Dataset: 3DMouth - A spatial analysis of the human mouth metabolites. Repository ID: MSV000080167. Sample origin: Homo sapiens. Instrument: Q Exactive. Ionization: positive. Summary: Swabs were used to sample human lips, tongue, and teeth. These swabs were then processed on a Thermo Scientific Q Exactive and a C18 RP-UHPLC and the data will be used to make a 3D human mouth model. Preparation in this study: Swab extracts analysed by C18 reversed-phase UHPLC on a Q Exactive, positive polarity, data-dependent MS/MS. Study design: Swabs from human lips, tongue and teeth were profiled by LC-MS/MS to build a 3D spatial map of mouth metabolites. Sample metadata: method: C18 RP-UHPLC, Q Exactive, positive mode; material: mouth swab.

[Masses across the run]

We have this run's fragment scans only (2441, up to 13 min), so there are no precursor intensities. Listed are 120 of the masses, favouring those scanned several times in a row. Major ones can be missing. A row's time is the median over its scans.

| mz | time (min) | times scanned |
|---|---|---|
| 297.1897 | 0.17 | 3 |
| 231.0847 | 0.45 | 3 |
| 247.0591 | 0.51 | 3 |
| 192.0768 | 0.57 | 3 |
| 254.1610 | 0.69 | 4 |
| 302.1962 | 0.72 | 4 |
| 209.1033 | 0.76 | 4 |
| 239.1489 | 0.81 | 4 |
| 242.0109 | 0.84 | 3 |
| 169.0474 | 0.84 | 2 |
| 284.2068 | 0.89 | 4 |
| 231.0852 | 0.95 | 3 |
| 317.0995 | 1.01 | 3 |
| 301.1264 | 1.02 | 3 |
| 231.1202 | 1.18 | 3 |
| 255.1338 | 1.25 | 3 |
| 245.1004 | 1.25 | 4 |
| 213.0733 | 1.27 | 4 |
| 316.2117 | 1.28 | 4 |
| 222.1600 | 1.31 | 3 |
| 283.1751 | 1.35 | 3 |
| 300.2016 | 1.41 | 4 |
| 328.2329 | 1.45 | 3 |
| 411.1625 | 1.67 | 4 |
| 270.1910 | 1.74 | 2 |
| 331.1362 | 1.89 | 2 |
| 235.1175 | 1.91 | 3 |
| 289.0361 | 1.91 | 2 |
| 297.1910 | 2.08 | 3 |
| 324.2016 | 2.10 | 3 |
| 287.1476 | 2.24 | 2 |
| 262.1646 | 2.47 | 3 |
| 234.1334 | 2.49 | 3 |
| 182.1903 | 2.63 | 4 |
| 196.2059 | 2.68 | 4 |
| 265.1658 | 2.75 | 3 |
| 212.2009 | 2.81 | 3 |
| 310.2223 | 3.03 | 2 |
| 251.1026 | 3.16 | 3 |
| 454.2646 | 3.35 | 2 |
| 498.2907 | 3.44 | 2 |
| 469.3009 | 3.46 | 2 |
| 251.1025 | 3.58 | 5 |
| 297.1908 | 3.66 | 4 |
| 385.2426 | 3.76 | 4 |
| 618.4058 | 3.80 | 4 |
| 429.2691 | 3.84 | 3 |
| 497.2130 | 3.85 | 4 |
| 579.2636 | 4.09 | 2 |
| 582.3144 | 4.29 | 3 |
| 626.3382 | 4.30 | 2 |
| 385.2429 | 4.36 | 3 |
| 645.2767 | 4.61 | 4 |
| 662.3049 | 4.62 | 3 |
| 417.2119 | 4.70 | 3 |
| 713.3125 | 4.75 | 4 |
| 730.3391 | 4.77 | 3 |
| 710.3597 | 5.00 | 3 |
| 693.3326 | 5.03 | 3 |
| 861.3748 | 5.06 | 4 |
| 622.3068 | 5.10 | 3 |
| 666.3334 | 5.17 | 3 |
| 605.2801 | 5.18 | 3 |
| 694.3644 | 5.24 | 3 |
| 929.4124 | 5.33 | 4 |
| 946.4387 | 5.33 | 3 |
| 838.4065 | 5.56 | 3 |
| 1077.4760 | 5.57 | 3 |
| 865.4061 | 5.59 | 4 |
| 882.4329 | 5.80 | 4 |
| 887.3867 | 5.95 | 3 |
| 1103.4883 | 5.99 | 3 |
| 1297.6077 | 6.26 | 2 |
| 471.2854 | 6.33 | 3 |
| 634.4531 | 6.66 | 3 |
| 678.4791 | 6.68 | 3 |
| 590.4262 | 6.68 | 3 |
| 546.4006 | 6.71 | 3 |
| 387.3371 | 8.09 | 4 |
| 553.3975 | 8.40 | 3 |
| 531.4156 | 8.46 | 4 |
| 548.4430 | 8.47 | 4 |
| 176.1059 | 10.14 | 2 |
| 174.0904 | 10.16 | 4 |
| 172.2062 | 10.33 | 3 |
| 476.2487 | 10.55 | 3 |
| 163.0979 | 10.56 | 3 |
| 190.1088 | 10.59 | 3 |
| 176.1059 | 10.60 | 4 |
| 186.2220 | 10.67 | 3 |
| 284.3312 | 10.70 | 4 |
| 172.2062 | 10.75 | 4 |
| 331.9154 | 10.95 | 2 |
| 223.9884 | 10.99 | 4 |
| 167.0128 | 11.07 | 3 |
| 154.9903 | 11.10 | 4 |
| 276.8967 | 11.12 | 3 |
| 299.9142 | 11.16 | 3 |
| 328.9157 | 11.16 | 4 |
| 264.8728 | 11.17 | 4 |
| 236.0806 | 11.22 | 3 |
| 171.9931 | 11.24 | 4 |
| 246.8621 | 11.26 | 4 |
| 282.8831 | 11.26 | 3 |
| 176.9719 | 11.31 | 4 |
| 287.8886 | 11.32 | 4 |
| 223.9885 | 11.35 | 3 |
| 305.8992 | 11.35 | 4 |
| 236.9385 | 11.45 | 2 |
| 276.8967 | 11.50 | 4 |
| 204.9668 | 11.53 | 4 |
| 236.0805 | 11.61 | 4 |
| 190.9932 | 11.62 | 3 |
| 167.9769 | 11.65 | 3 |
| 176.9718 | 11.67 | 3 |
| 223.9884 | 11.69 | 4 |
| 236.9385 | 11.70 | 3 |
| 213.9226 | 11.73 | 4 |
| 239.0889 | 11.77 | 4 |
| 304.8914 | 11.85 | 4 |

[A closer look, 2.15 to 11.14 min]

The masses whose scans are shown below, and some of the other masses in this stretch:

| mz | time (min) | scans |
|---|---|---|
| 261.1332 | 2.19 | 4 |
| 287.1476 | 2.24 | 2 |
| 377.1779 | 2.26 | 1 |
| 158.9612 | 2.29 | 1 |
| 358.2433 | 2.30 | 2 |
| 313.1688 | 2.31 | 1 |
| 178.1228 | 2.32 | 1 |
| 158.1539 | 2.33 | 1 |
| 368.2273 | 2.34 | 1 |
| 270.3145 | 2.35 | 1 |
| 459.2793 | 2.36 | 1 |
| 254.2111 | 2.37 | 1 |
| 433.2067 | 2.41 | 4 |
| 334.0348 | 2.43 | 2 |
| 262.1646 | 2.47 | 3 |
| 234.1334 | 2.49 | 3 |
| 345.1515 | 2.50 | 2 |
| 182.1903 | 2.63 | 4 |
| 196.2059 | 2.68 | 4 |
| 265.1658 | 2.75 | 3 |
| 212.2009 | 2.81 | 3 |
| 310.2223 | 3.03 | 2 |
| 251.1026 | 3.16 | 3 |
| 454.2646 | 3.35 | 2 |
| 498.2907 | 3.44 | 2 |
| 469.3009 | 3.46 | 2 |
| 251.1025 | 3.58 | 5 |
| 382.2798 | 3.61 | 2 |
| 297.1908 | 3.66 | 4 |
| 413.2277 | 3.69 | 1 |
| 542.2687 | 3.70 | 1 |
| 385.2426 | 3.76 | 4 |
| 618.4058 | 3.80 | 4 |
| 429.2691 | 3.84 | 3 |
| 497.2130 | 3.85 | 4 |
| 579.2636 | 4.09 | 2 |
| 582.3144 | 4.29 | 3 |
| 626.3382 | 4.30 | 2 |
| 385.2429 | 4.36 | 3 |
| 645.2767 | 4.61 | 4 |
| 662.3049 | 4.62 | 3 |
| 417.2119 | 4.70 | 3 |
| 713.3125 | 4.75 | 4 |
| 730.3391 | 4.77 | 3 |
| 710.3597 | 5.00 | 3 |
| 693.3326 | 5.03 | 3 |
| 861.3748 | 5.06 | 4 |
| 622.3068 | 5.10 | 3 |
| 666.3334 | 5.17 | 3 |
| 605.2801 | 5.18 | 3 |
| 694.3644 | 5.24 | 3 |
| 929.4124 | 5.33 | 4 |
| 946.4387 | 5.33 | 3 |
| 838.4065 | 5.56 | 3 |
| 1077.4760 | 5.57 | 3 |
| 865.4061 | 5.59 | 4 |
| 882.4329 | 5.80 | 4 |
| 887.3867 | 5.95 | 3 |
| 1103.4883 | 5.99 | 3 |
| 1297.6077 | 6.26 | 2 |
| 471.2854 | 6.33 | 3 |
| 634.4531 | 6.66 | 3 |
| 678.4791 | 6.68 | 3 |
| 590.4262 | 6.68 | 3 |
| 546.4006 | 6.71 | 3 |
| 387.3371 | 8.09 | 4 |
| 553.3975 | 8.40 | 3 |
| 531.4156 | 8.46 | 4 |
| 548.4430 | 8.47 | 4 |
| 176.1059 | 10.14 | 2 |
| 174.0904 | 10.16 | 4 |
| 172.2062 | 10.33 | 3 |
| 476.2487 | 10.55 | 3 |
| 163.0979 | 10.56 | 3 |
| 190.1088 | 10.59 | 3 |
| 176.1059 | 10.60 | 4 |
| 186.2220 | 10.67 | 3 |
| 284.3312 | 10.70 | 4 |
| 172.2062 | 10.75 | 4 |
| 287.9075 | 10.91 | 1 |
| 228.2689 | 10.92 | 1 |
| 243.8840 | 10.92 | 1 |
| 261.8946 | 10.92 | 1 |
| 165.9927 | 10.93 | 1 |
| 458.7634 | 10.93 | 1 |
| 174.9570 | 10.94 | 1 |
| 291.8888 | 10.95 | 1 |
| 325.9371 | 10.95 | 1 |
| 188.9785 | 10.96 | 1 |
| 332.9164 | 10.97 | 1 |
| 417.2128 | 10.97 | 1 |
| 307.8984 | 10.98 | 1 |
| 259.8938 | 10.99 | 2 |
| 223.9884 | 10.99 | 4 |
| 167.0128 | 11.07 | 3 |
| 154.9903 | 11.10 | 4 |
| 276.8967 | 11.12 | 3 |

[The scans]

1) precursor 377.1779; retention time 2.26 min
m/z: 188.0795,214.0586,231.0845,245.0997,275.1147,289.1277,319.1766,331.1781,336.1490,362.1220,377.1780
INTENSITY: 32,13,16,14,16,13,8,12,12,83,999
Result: The ion is C15H30NaO9+. Another ion of the same compound would help confirm this.

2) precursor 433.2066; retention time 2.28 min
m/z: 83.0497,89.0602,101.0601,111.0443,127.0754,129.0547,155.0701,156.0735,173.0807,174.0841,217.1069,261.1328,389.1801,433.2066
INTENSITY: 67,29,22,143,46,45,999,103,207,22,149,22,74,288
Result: Tentatively 1,4,7,14,17,20-hexaoxacyclohexacosane-8,13,21,26-tetrone, O=C1CCCCC(=O)OCCOCCOC(=O)CCCCC(=O)OCCOCCO1 (C20H32O10, [M+H]+). (p = 0.67). Likely class: Carboxylic acids and derivatives.
Structure candidates for C20H32O10 [M+H]+, most likely first: 1,4,7,14,17,20-hexaoxacyclohexacosane-8,13,21,26-tetrone, O=C1CCCCC(=O)OCCOCCOC(=O)CCCCC(=O)OCCOCCO1 (0.67); other (0.33)

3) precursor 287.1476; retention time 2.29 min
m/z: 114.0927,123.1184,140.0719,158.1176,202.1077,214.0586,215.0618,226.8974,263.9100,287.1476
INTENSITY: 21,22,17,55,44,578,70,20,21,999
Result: Tentative composition C13H20N4NaO2+. Another ion of the same compound would help confirm this. (p = 0.73)

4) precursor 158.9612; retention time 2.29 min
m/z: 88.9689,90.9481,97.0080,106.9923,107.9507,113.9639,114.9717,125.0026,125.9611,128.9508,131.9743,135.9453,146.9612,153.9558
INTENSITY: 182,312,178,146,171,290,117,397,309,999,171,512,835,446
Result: Likely inorganic or metal-containing ion. (p = 0.80)

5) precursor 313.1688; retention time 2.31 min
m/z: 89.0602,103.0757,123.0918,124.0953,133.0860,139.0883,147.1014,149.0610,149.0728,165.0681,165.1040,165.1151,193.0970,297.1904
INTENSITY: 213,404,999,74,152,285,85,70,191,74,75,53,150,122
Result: By mass alone: 139.0883 C7H11N2O+, 89.0602 C4H9O2+. Often a marker: 89.0602 (polyethylene glycol unit); isomers are possible. Candidate ion formulas, none certain: C15H26N2O3P+ 0.16.

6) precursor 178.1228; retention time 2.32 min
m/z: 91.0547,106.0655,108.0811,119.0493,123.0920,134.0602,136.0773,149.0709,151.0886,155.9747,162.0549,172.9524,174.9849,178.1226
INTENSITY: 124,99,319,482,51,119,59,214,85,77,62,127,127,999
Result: Mass differences fit C3H9N to 119.0493. Likely formula C11H15NO ([M+H]+, ion C11H16NO+). (p = 0.87)

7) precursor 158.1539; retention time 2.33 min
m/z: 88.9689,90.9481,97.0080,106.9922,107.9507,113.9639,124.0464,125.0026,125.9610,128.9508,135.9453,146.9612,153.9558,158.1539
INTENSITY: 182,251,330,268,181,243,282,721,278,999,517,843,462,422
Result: Likely formula C9H19NO ([M+H]+, ion C9H20NO+). Some main peaks are unassigned, so the spectrum may be mixed.

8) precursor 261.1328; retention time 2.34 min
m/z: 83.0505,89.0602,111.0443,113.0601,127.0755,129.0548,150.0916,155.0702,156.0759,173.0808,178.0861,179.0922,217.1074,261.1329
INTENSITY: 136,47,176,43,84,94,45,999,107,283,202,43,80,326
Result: Likely magnesium adduct ion: MgC12H19N3O2+. (p = 0.65)

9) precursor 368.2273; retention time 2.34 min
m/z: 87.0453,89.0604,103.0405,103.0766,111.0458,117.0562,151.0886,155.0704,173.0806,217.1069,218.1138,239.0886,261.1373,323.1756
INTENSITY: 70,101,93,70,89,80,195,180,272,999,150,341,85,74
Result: By mass alone: 111.0458 C6H7O2+, 103.0766 C5H11O2+, 89.0604 C4H9O2+, 87.0453 C4H7O2+.

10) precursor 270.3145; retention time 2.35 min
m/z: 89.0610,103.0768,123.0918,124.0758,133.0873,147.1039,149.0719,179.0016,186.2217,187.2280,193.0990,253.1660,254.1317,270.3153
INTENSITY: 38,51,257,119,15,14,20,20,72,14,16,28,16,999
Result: Tentative composition C18H40N+. A better scan would help confirm this.

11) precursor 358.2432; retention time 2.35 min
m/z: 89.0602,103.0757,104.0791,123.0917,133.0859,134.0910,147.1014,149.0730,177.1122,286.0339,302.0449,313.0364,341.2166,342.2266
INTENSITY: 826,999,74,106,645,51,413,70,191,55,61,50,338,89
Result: Mass differences fit NH3 to 341.2166. Likely COCCOCCOCCOCCOCCOCCOCCO (C15H32O8, [M+NH4]+). (p = 0.75). Likely class: Organooxygen compounds.
Structure candidates for C15H32O8 [M+NH4]+, most likely first: COCCOCCOCCOCCOCCOCCOCCO (0.75); other (0.25)

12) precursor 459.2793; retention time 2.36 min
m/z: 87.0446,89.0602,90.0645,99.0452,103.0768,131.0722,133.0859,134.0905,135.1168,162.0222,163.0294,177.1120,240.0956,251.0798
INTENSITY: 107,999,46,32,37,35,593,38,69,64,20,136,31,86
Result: Likely decaethylene glycol, OCCOCCOCCOCCOCCOCCOCCOCCOCCOCCO (C20H42O11, [M+H]+). (p = 0.89). Likely class: Organooxygen compounds.
Structure candidates for C20H42O11 [M+H]+, most likely first: decaethylene glycol, OCCOCCOCCOCCOCCOCCOCCOCCOCCOCCO (0.89); other (0.11)

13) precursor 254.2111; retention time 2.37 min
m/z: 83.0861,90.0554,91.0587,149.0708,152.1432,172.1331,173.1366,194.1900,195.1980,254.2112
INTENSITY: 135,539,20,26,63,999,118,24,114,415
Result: Tentative composition C15H28NO2+. (p = 0.55)

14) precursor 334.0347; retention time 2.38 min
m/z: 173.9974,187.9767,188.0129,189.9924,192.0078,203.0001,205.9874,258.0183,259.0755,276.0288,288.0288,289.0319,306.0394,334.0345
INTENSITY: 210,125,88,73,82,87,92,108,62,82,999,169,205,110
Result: Likely iron adduct ion: FeC11H18O8+. (p = 0.80)

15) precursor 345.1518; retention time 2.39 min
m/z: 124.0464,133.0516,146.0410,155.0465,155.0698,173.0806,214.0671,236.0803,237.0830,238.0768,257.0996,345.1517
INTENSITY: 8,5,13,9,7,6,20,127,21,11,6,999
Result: The ion is C14H26NaO8+. Another ion of the same compound would help confirm this.

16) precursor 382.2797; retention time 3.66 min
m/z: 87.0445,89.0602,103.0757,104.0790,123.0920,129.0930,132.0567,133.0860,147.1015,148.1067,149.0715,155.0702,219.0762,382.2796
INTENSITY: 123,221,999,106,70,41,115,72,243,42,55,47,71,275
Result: Tentative composition C18H40NO7+. (p = 0.76)

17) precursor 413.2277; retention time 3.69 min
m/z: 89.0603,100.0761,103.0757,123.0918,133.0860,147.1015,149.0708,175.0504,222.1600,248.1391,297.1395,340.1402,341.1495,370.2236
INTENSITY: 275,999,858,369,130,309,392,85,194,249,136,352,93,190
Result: Mass differences fit HNCO to 370.2236. Tentative composition C21H29N6O3+. (p = 0.76)

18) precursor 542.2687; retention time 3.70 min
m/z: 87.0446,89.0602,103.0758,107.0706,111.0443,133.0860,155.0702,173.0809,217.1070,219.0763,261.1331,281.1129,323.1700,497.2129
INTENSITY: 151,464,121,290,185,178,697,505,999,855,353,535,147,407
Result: Mass differences fit C2H7N to 497.2129. Tentative composition C25H40N3O10+. The call may need more than this one scan. (p = 0.65)

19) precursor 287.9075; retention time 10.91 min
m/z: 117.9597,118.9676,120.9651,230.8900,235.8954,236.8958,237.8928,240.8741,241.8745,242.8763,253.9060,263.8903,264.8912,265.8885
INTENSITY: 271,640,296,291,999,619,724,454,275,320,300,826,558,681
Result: Likely inorganic or metal-containing ion. (p = 0.80)

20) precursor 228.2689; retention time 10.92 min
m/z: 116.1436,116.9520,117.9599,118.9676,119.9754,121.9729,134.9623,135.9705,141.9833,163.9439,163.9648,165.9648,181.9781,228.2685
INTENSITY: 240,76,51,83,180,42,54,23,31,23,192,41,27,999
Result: Tentative composition C15H34N+. A better scan would help confirm this.

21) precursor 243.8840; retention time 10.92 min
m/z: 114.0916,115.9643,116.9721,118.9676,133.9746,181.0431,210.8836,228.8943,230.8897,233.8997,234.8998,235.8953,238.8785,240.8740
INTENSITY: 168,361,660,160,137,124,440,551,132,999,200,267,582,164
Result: Likely inorganic or metal-containing ion. (p = 0.80)

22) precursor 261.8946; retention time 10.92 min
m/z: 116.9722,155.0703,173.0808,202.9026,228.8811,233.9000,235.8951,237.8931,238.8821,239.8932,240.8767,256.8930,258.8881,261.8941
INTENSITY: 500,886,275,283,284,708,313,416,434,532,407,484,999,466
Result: Likely inorganic or metal-containing ion. (p = 0.80)

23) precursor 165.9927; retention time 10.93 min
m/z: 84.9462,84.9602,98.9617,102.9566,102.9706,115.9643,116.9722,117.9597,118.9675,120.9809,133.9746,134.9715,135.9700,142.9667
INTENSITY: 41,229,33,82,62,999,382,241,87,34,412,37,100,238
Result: Likely inorganic or metal-containing ion. (p = 0.80)

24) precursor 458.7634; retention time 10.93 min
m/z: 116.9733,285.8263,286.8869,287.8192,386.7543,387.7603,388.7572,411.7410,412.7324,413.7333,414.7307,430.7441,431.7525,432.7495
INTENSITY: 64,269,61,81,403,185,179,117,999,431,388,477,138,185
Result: Likely inorganic or metal-containing ion. (p = 0.80)

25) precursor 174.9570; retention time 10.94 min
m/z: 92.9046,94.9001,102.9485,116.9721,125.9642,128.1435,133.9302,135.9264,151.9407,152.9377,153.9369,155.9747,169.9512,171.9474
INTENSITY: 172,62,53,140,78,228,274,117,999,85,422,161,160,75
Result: Likely inorganic or metal-containing ion. (p = 0.80)

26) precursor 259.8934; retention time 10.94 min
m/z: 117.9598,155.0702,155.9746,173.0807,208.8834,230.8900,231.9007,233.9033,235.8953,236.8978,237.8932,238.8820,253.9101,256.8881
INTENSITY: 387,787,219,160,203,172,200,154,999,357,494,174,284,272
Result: Likely inorganic or metal-containing ion. (p = 0.80)

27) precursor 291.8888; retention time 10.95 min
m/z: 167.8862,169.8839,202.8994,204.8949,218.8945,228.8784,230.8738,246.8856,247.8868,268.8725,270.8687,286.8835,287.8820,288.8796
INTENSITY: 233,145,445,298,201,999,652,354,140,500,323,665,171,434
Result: Likely inorganic or metal-containing ion. (p = 0.80)

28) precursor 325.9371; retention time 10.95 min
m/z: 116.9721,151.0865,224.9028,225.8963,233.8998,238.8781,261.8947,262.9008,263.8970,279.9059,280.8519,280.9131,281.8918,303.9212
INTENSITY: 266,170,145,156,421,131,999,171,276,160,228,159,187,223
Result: Likely inorganic or metal-containing ion. (p = 0.80)

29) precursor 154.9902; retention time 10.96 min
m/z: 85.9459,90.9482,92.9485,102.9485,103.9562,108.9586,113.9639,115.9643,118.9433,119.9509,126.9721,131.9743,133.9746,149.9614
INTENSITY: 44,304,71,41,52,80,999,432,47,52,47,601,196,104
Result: Likely inorganic or metal-containing ion. (p = 0.80)

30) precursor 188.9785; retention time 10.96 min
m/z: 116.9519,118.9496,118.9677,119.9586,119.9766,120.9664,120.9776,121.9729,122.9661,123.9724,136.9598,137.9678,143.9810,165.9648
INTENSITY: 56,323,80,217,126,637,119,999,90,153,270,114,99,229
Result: Likely inorganic or metal-containing ion. (p = 0.80)

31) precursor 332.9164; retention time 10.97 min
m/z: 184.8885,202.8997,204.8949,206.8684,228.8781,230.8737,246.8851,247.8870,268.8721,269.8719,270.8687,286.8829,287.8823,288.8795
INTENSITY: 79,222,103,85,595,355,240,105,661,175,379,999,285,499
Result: Likely inorganic or metal-containing ion. (p = 0.80)

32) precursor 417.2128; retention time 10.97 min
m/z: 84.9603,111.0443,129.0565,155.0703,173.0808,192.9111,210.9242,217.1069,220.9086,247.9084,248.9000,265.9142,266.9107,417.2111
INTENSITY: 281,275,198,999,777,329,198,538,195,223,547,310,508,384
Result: Likely formula C20H32O9 ([M+H]+, ion C20H33O9+). Some main peaks are unassigned, so the spectrum may be mixed.

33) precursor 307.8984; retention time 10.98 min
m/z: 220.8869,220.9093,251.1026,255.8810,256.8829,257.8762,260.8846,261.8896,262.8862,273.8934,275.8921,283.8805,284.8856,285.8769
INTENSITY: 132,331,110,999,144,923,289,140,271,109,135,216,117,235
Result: Likely inorganic or metal-containing ion. (p = 0.80)

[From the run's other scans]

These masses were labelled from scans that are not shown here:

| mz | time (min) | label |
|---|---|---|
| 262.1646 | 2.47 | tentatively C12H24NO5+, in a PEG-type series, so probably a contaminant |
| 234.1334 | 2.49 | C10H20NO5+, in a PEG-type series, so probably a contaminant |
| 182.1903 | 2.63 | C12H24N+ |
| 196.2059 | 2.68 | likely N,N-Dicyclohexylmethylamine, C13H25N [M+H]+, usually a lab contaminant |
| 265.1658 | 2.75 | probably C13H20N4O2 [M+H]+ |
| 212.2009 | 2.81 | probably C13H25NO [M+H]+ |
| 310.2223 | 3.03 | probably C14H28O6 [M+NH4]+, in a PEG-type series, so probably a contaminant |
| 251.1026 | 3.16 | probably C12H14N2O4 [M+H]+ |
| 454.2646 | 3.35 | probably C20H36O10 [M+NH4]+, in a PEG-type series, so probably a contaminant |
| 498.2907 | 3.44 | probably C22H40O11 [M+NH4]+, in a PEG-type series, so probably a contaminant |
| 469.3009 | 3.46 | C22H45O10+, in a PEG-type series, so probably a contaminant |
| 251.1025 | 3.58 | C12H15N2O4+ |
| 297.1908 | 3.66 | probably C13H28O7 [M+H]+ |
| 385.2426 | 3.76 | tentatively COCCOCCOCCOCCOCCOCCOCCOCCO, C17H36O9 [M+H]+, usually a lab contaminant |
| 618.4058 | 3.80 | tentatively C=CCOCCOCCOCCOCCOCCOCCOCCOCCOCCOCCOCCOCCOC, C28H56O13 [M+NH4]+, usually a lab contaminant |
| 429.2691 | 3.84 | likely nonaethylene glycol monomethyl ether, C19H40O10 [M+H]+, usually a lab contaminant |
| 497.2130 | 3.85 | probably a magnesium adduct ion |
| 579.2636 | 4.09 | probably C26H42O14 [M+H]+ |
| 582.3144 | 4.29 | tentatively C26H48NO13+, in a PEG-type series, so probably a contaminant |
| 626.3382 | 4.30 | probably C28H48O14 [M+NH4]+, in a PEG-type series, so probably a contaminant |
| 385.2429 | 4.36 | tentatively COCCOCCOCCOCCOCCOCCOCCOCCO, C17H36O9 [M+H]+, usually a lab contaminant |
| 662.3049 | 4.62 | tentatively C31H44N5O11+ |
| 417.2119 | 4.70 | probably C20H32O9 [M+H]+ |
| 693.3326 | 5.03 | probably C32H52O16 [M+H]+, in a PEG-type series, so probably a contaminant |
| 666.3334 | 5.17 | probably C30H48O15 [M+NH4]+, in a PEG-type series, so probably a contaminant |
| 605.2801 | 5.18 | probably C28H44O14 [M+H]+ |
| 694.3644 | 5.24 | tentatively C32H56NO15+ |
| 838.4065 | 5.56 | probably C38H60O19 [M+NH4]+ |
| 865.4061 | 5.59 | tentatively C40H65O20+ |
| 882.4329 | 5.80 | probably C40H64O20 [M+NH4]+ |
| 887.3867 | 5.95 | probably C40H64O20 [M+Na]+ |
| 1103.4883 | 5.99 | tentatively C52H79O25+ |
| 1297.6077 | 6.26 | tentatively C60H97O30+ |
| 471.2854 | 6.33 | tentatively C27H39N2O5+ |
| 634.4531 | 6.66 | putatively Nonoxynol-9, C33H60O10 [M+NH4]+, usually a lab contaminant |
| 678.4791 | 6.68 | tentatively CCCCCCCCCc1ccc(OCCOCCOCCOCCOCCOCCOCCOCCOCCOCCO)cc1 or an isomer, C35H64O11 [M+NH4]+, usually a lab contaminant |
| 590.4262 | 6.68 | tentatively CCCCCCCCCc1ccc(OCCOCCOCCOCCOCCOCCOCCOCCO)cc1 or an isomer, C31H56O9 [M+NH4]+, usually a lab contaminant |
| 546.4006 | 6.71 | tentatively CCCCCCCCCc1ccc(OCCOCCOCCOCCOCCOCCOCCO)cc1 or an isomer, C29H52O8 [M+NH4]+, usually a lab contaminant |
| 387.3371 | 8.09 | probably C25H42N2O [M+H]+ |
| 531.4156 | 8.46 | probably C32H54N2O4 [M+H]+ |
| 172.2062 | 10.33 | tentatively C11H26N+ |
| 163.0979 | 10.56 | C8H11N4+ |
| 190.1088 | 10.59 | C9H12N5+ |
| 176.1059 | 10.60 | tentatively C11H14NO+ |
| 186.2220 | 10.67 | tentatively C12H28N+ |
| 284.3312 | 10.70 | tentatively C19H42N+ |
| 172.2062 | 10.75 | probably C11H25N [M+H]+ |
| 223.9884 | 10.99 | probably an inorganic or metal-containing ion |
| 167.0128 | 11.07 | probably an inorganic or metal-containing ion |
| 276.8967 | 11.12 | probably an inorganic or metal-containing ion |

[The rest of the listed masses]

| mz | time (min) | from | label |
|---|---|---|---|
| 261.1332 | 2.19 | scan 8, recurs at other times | probably a magnesium adduct ion (perhaps background, or a peak's tail) |
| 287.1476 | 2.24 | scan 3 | tentatively C13H20N4NaO2+ |
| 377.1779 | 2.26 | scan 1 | probably C15H30NaO9+ |
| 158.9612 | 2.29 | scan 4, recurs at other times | probably an inorganic or metal-containing ion (perhaps background, or a peak's tail) |
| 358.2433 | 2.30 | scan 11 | likely COCCOCCOCCOCCOCCOCCOCCO, C15H32O8 [M+NH4]+, usually a lab contaminant |
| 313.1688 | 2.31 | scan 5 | unknown |
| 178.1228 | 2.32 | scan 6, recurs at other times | probably C11H15NO [M+H]+ (perhaps background, or a peak's tail) |
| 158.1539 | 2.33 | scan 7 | probably C9H19NO [M+H]+ (the spectrum may be mixed) |
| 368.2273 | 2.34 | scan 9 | unknown |
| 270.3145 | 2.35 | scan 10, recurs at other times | tentatively C18H40N+ (perhaps background, or a peak's tail) |
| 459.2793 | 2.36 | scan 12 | likely decaethylene glycol, C20H42O11 [M+H]+, usually a lab contaminant |
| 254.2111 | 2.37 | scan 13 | tentatively C15H28NO2+ |
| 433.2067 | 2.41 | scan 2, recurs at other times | tentatively 1,4,7,14,17,20-hexaoxacyclohexacosane-8,13,21,26-tetrone, C20H32O10 [M+H]+, usually a lab contaminant (perhaps background, or a peak's tail) |
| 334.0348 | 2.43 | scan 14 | probably an iron adduct ion |
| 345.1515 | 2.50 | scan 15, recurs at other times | probably C14H26NaO8+ (perhaps background, or a peak's tail) |
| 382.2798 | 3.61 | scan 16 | tentatively C18H40NO7+, in a PEG-type series, so probably a contaminant |
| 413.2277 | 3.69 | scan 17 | tentatively C21H29N6O3+ |
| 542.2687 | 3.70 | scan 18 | tentatively C25H40N3O10+ |
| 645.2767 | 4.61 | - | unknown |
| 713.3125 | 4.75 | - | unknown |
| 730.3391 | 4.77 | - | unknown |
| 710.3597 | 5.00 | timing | probably [M+NH4]+ of the molecule that gives 693.3326 (C32H52O16), in a PEG-type series, so probably a contaminant |
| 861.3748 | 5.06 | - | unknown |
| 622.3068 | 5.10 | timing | probably [M+NH4]+ of the molecule that gives 605.2801 (C28H44O14) |
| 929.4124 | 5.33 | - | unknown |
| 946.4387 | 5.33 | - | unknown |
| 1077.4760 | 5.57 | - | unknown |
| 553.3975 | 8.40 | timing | probably [M+Na]+ of the molecule that gives 531.4156 (C32H54N2O4) |
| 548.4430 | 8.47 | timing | probably [M+NH4]+ of the molecule that gives 531.4156 (C32H54N2O4) |
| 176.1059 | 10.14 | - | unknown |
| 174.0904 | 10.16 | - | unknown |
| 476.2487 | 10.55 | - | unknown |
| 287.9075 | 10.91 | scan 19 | probably an inorganic or metal-containing ion |
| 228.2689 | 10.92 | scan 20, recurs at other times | tentatively C15H34N+ (perhaps background, or a peak's tail) |
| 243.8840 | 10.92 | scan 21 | probably an inorganic or metal-containing ion |
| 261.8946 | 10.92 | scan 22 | probably an inorganic or metal-containing ion |
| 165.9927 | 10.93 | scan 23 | probably an inorganic or metal-containing ion |
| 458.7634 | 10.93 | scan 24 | probably an inorganic or metal-containing ion |
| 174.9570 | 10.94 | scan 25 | probably an inorganic or metal-containing ion |
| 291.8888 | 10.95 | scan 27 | probably an inorganic or metal-containing ion |
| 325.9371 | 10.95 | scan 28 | probably an inorganic or metal-containing ion |
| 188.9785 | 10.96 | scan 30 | probably an inorganic or metal-containing ion |
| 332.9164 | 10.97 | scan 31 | probably an inorganic or metal-containing ion |
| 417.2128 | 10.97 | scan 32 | probably C20H32O9 [M+H]+ (the spectrum may be mixed) |
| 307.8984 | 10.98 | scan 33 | probably an inorganic or metal-containing ion |
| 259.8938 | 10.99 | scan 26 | probably an inorganic or metal-containing ion |
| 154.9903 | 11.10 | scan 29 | probably an inorganic or metal-containing ion |

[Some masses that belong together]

- At 5.03 min, 2 masses probably come from one molecule, C32H52O16, in a PEG-type series, so probably a contaminant: 693.3326 [M+H]+ and 710.3597 [M+NH4]+.
- At 5.18 min, 2 masses probably come from one molecule, C28H44O14: 605.2801 [M+H]+ and 622.3068 [M+NH4]+.
- At 8.46 min, 3 masses probably come from one molecule, C32H54N2O4: 531.4156 [M+H]+, 553.3975 [M+Na]+ and 548.4430 [M+NH4]+.